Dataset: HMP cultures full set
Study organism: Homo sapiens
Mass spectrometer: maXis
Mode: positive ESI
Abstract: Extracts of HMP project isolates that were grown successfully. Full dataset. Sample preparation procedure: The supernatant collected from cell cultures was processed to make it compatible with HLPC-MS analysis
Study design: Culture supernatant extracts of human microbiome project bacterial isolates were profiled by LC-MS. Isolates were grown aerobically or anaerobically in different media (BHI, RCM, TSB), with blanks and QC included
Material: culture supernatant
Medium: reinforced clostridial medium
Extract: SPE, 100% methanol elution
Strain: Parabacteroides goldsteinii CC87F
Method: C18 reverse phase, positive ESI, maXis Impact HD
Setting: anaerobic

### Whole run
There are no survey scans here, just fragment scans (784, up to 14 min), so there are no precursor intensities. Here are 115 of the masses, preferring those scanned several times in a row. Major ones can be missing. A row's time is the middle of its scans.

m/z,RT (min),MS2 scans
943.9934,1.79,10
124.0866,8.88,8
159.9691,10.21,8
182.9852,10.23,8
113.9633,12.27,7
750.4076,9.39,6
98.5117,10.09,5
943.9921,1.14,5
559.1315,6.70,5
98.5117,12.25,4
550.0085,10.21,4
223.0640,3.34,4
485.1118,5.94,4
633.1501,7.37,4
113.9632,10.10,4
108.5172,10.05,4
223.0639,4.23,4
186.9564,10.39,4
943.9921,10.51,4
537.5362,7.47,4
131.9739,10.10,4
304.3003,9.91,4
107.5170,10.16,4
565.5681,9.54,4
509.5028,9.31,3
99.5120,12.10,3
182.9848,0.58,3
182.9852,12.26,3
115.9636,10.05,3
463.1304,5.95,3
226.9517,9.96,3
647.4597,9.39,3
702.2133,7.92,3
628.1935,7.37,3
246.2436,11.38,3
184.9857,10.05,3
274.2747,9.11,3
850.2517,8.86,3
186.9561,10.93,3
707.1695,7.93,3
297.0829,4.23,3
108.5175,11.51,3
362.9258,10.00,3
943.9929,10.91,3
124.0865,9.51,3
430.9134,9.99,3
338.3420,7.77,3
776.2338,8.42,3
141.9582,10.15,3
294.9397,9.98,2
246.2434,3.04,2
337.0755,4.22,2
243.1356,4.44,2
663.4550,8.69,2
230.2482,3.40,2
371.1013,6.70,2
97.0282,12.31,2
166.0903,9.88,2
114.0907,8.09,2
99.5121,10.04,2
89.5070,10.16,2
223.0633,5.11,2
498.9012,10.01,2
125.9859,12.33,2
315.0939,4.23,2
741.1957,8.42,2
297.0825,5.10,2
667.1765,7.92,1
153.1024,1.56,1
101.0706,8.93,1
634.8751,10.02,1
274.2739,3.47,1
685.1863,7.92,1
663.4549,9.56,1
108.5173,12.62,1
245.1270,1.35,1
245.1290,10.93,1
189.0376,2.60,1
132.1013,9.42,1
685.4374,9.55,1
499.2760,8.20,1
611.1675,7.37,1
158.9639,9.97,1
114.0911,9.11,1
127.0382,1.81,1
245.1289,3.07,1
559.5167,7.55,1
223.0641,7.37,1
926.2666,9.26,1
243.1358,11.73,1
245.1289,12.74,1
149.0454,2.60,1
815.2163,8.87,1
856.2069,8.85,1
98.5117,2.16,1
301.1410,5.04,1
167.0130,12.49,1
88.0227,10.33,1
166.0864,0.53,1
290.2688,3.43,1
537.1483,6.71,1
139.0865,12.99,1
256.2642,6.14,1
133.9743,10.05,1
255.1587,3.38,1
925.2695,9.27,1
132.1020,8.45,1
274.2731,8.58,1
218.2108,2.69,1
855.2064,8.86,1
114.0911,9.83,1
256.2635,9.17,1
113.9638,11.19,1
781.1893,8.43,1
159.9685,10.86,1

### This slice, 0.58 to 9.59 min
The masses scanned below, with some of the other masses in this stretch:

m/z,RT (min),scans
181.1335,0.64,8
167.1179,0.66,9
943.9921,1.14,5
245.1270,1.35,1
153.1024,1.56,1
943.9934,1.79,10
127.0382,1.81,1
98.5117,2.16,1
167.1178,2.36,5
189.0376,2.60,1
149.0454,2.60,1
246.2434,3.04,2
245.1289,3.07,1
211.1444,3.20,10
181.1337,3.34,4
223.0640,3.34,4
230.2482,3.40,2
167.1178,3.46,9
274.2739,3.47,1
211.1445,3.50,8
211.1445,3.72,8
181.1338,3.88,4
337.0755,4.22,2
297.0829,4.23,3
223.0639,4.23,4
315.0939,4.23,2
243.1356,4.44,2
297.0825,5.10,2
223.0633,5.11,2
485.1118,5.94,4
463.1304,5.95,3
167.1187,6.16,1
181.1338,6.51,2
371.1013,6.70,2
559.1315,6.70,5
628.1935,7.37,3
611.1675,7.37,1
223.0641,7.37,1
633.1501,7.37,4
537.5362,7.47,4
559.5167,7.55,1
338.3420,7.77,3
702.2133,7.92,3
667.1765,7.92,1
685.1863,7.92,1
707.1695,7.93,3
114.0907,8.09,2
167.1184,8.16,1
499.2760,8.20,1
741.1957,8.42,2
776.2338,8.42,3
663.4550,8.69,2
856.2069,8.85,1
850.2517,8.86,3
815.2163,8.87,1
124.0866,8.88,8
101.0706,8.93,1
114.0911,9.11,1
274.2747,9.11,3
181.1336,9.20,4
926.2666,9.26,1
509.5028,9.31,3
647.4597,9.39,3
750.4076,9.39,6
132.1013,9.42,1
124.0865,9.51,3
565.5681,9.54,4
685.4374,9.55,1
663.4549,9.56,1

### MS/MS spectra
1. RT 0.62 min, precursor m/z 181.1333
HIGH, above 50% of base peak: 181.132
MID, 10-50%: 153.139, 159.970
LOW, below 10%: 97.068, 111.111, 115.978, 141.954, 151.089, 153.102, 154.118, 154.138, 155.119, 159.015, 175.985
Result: C10H17N2O+; most likely C10H16N2O as [M+H]+. No structure assigned.

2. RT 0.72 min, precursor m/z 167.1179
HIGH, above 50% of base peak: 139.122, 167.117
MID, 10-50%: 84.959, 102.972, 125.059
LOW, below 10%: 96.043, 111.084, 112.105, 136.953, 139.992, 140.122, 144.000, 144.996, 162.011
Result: Best ion formula, uncertain: C9H15N2O+.

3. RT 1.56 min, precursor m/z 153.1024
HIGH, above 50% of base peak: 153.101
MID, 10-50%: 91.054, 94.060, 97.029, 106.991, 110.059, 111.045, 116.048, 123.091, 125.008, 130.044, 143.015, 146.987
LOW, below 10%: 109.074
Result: Best ion formula, uncertain: C8H13N2O+.

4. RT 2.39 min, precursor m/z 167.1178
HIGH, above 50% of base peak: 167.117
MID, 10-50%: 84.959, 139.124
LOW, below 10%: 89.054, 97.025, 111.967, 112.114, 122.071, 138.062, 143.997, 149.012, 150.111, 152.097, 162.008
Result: Best ion formula, uncertain: C9H15N2O+. (p = 0.62).
Peaks: 167.117 C9H15N2O+ precursor; 139.124 C8H15N2+ (CO lost)

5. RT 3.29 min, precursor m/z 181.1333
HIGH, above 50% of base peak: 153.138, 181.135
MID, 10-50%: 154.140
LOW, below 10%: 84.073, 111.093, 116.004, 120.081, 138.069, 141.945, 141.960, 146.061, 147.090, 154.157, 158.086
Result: Neutral losses: CO to 153.138. Ranked ion formulas (unconfirmed): C10H17N2O+, score 0.16. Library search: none.

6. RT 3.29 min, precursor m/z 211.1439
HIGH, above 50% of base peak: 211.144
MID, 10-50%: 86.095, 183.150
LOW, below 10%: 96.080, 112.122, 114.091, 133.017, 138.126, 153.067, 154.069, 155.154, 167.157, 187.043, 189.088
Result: Composition C11H19N2O2+; not identified further.

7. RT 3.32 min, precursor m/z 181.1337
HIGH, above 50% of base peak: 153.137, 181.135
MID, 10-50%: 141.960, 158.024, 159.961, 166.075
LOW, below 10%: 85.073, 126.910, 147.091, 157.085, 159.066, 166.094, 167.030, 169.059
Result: C10H17N2O+; most likely C10H16N2O as [M+H]+. No structure assigned.

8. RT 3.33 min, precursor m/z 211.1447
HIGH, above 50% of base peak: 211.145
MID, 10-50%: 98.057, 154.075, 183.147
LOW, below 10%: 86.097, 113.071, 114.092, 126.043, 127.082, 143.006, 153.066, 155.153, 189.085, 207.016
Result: Composition C11H19N2O2+; not identified further.

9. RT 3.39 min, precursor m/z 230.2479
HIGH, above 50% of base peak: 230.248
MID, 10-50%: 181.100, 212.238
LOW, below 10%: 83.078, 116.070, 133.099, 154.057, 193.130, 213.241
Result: Best ion formula, uncertain: C14H32NO+.

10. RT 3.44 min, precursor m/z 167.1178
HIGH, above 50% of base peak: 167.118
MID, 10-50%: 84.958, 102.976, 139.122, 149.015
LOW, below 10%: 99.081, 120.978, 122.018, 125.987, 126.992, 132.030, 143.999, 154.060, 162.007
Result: Best ion formula, uncertain: C9H15N2O+.

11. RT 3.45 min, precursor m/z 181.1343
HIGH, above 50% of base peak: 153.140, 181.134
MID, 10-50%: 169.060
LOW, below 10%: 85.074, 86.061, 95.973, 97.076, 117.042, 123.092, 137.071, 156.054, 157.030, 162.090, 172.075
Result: Best ion formula, uncertain: C10H17N2O+. A better scan would help confirm this.

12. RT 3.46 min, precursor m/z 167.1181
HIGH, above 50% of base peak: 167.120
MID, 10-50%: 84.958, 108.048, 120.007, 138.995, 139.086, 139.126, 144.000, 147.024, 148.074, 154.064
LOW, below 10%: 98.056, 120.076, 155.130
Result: Neutral losses: C2H4 to 139.086. No confident formula. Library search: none.

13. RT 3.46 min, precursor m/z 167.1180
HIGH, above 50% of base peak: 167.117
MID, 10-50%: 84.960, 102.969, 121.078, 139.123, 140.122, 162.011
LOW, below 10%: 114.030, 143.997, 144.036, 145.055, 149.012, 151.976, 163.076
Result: Best ion formula, uncertain: C9H15N2O+.

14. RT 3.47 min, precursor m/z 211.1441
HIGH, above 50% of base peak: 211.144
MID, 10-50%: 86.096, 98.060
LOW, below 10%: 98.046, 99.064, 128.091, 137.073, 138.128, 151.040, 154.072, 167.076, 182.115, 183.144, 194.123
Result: Composition C11H19N2O2+; not identified further.

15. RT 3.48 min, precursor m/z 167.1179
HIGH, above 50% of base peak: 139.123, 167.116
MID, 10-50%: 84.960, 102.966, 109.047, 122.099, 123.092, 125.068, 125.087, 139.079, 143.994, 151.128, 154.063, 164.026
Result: Best ion formula, uncertain: C9H15N2O+.

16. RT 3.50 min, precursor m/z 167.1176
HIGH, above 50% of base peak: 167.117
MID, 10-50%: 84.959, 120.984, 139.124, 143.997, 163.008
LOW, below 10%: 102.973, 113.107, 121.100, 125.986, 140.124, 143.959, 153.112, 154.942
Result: No confident formula. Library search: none.

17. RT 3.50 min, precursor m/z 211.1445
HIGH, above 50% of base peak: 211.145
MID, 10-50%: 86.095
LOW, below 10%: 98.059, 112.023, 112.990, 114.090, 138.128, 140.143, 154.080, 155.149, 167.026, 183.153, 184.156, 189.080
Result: No confident formula. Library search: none.

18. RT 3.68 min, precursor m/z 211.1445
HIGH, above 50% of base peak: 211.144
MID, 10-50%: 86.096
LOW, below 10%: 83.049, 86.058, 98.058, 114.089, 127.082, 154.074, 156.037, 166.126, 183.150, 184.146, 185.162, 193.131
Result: Composition C11H19N2O2+; not identified further.

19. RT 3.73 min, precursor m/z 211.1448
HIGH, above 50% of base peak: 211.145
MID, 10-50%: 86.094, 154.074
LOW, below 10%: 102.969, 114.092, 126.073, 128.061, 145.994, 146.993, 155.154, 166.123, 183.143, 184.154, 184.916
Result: Best ion formula, uncertain: C11H19N2O2+.

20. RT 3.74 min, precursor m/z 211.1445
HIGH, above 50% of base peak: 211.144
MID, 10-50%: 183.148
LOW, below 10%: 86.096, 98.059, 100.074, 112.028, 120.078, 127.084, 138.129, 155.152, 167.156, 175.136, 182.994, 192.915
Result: Tentatively Cyclo(proline-leucine), CC(C)CC1NC(=O)C2CCCN2C1=O or a related isomer (C11H18N2O2, [M+H]+).

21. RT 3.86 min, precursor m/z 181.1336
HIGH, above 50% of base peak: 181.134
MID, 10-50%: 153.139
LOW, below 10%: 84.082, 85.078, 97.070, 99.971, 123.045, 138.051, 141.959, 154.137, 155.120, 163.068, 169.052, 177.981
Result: C10H17N2O+; most likely C10H16N2O as [M+H]+. No structure assigned. (p = 0.81).
Peaks: 181.134 C10H17N2O+ precursor; 153.139 C9H17N2+ (CO lost)
Ranked candidates for C10H16N2O [M+H]+: Smipine, O=CN1CCCCC1C1=NCCC1, p=14%; 2-(3,4-dihydro-2H-pyrrol-4-yl)piperidine-1-carbaldehyde, O=CN1CCCCC1C1C=NCC1, p=10%; 4-cyclopropyl-1,4-diazabicyclo[4.2.1]nonan-2-one, O=C1CN(C2CC2)CC2CCN1C2, p=9%; other, p=67%

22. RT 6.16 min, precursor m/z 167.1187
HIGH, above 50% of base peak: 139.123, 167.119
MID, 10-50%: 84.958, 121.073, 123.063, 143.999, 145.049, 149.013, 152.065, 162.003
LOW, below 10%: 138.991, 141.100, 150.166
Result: Neutral losses: CO to 139.123. No confident formula. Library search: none.

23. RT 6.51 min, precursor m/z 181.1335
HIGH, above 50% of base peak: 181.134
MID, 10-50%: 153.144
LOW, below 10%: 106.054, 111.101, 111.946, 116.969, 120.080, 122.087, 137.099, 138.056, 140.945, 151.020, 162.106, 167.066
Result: No confident formula. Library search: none.

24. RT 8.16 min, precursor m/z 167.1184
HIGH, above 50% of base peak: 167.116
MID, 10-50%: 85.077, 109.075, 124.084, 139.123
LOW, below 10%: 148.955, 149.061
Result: Best ion formula, uncertain: C9H15N2O+. (p = 0.65).
Peaks: 167.116 C9H15N2O+ precursor; 139.123 C8H15N2+ (CO lost); 109.075 C6H9N2+ (C3H6O lost); 85.077 C4H9N2+ (C5H6O lost)

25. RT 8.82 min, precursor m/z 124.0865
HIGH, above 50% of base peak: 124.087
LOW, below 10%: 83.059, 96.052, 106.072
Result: Composition C6H10N3+; not identified further. (p = 1.00).
Peaks: 124.087 C6H10N3+ precursor; 83.059 C4H7N2+ (C2H3N lost)

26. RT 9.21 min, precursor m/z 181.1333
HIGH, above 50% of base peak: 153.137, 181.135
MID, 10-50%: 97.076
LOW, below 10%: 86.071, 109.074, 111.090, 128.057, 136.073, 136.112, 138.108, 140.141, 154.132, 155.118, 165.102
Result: Composition C10H17N2O+; not identified further. (p = 0.99).
Peaks: 181.135 C10H17N2O+ precursor; 165.102 C9H13N2O+ (CH4 lost); 155.118 C8H15N2O+ (C2H2 lost); 153.137 C9H17N2+ (CO lost); 136.112 C9H14N+ (CH3NO lost); 97.076 C5H9N2+ (C5H8O lost)
Ranked candidates for C10H18N2O2 [M+H-H2O]+: 2-(3-cyanopropylamino)-4-methylpentanoic acid, CC(C)CC(NCCCC#N)C(=O)O, p=28%; other, p=72%

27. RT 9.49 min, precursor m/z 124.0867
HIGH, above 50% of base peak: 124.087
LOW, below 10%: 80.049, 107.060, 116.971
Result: C6H10N3+; most likely C6H9N3 as [M+H]+. No structure assigned. (p = 0.90).
Peaks: 124.087 C6H10N3+ precursor; 107.060 C6H7N2+ (NH3 lost); 80.049 C5H6N+ (CH4N2 lost)
Ranked candidates for C6H9N3 [M+H]+: benzene-1,2,4-triamine, Nc1ccc(N)c(N)c1, p=26%; benzene-1,2,3-triamine, Nc1cccc(N)c1N, p=9%; pyridin-3-ylmethanediamine, NC(N)c1cccnc1, p=7%; pyridin-2-ylmethanediamine, NC(N)c1ccccn1, p=4%; other, p=54%

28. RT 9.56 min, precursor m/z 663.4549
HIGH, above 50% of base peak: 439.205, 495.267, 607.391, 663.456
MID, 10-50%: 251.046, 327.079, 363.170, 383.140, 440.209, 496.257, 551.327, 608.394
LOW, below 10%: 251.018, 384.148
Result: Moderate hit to Tris(2,4-di-tert-butylphenyl)phosphate, CC(C)(C)c1ccc(OP(=O)(Oc2ccc(C(C)(C)C)cc2C(C)(C)C)Oc2ccc(C(C)(C)C)cc2C(C)(C)C)c(C(C)(C)C)c1; C42H63O4P as [M+H]+. The formula is firmer than the structure. Class: Organic acids and derivatives > Organic phosphoric acids and derivatives.
Peaks: 663.456 C42H64O4P+ precursor; 607.391 C38H56O4P+ (C4H8 lost); 551.327 C34H48O4P+ (C8H16 lost); 495.267 C30H40O4P+ (C12H24 lost); 439.205 C26H32O4P+; 383.140 C22H24O4P+

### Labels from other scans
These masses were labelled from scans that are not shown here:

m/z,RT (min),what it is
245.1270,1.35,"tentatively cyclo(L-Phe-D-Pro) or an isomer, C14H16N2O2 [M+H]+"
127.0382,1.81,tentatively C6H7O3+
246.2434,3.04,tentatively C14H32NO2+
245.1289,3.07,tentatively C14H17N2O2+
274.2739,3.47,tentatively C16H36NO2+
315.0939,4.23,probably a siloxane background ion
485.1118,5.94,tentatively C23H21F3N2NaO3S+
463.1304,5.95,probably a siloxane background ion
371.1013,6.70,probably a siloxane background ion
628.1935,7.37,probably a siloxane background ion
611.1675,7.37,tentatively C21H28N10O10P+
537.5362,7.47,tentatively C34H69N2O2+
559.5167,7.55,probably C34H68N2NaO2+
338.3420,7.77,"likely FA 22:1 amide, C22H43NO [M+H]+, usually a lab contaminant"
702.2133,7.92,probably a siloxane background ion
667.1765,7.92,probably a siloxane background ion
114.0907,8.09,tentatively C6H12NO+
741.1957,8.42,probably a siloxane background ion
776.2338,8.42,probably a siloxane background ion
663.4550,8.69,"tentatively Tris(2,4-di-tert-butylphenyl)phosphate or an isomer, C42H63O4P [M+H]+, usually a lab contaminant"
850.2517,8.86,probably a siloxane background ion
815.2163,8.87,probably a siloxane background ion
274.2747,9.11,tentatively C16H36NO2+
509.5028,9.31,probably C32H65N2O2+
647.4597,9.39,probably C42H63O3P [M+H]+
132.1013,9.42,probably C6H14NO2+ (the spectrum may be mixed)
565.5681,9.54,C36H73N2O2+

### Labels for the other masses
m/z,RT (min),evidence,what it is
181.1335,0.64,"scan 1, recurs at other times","probably C10H16N2O [M+H]+ (perhaps background, or a peak's tail)"
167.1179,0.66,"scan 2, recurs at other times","tentatively C9H15N2O+ (perhaps background, or a peak's tail)"
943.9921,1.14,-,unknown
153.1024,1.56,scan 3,tentatively C8H13N2O+
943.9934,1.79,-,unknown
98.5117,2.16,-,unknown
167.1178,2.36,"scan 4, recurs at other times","tentatively C9H15N2O+ (perhaps background, or a peak's tail)"
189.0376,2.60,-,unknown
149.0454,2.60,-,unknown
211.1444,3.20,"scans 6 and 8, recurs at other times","probably C11H19N2O2+ (perhaps background, or a peak's tail)"
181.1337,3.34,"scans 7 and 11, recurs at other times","probably C10H16N2O [M+H]+ (perhaps background, or a peak's tail)"
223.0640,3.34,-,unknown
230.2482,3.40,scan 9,tentatively C14H32NO+
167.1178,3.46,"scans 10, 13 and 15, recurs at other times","tentatively C9H15N2O+ (perhaps background, or a peak's tail)"
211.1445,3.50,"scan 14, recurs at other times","probably C11H19N2O2+ (perhaps background, or a peak's tail)"
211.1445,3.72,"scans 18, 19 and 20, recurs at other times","tentatively Cyclo(proline-leucine) or an isomer, C11H18N2O2 [M+H]+ (perhaps background, or a peak's tail)"
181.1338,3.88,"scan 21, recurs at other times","probably C10H16N2O [M+H]+ (perhaps background, or a peak's tail)"
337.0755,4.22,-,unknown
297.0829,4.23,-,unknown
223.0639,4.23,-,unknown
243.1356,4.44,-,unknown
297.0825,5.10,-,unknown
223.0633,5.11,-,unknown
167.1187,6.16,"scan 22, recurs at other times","unknown (perhaps background, or a peak's tail)"
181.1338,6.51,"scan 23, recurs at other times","unknown (perhaps background, or a peak's tail)"
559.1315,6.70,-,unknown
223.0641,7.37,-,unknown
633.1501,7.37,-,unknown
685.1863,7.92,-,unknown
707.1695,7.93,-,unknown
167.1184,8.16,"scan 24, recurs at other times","tentatively C9H15N2O+ (perhaps background, or a peak's tail)"
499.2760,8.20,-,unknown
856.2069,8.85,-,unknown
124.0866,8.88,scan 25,C6H10N3+
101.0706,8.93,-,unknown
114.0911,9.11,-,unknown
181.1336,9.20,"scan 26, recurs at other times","C10H17N2O+ (perhaps background, or a peak's tail)"
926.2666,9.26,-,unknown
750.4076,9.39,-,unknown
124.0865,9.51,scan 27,probably C6H9N3 [M+H]+
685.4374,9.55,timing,"probably [M+Na]+ of the molecule that gives 663.4549 (tentatively Tris(2,4-di-tert-butylphenyl)phosphate or an isomer), usually a lab contaminant"
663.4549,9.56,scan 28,"tentatively Tris(2,4-di-tert-butylphenyl)phosphate or an isomer, C42H63O4P [M+H]+, usually a lab contaminant"

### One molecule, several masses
- At 9.56 min, 2 masses probably come from one molecule, tentatively Tris(2,4-di-tert-butylphenyl)phosphate or an isomer (C42H63O4P), usually a lab contaminant: 663.4549 [M+H]+ and 685.4374 [M+Na]+.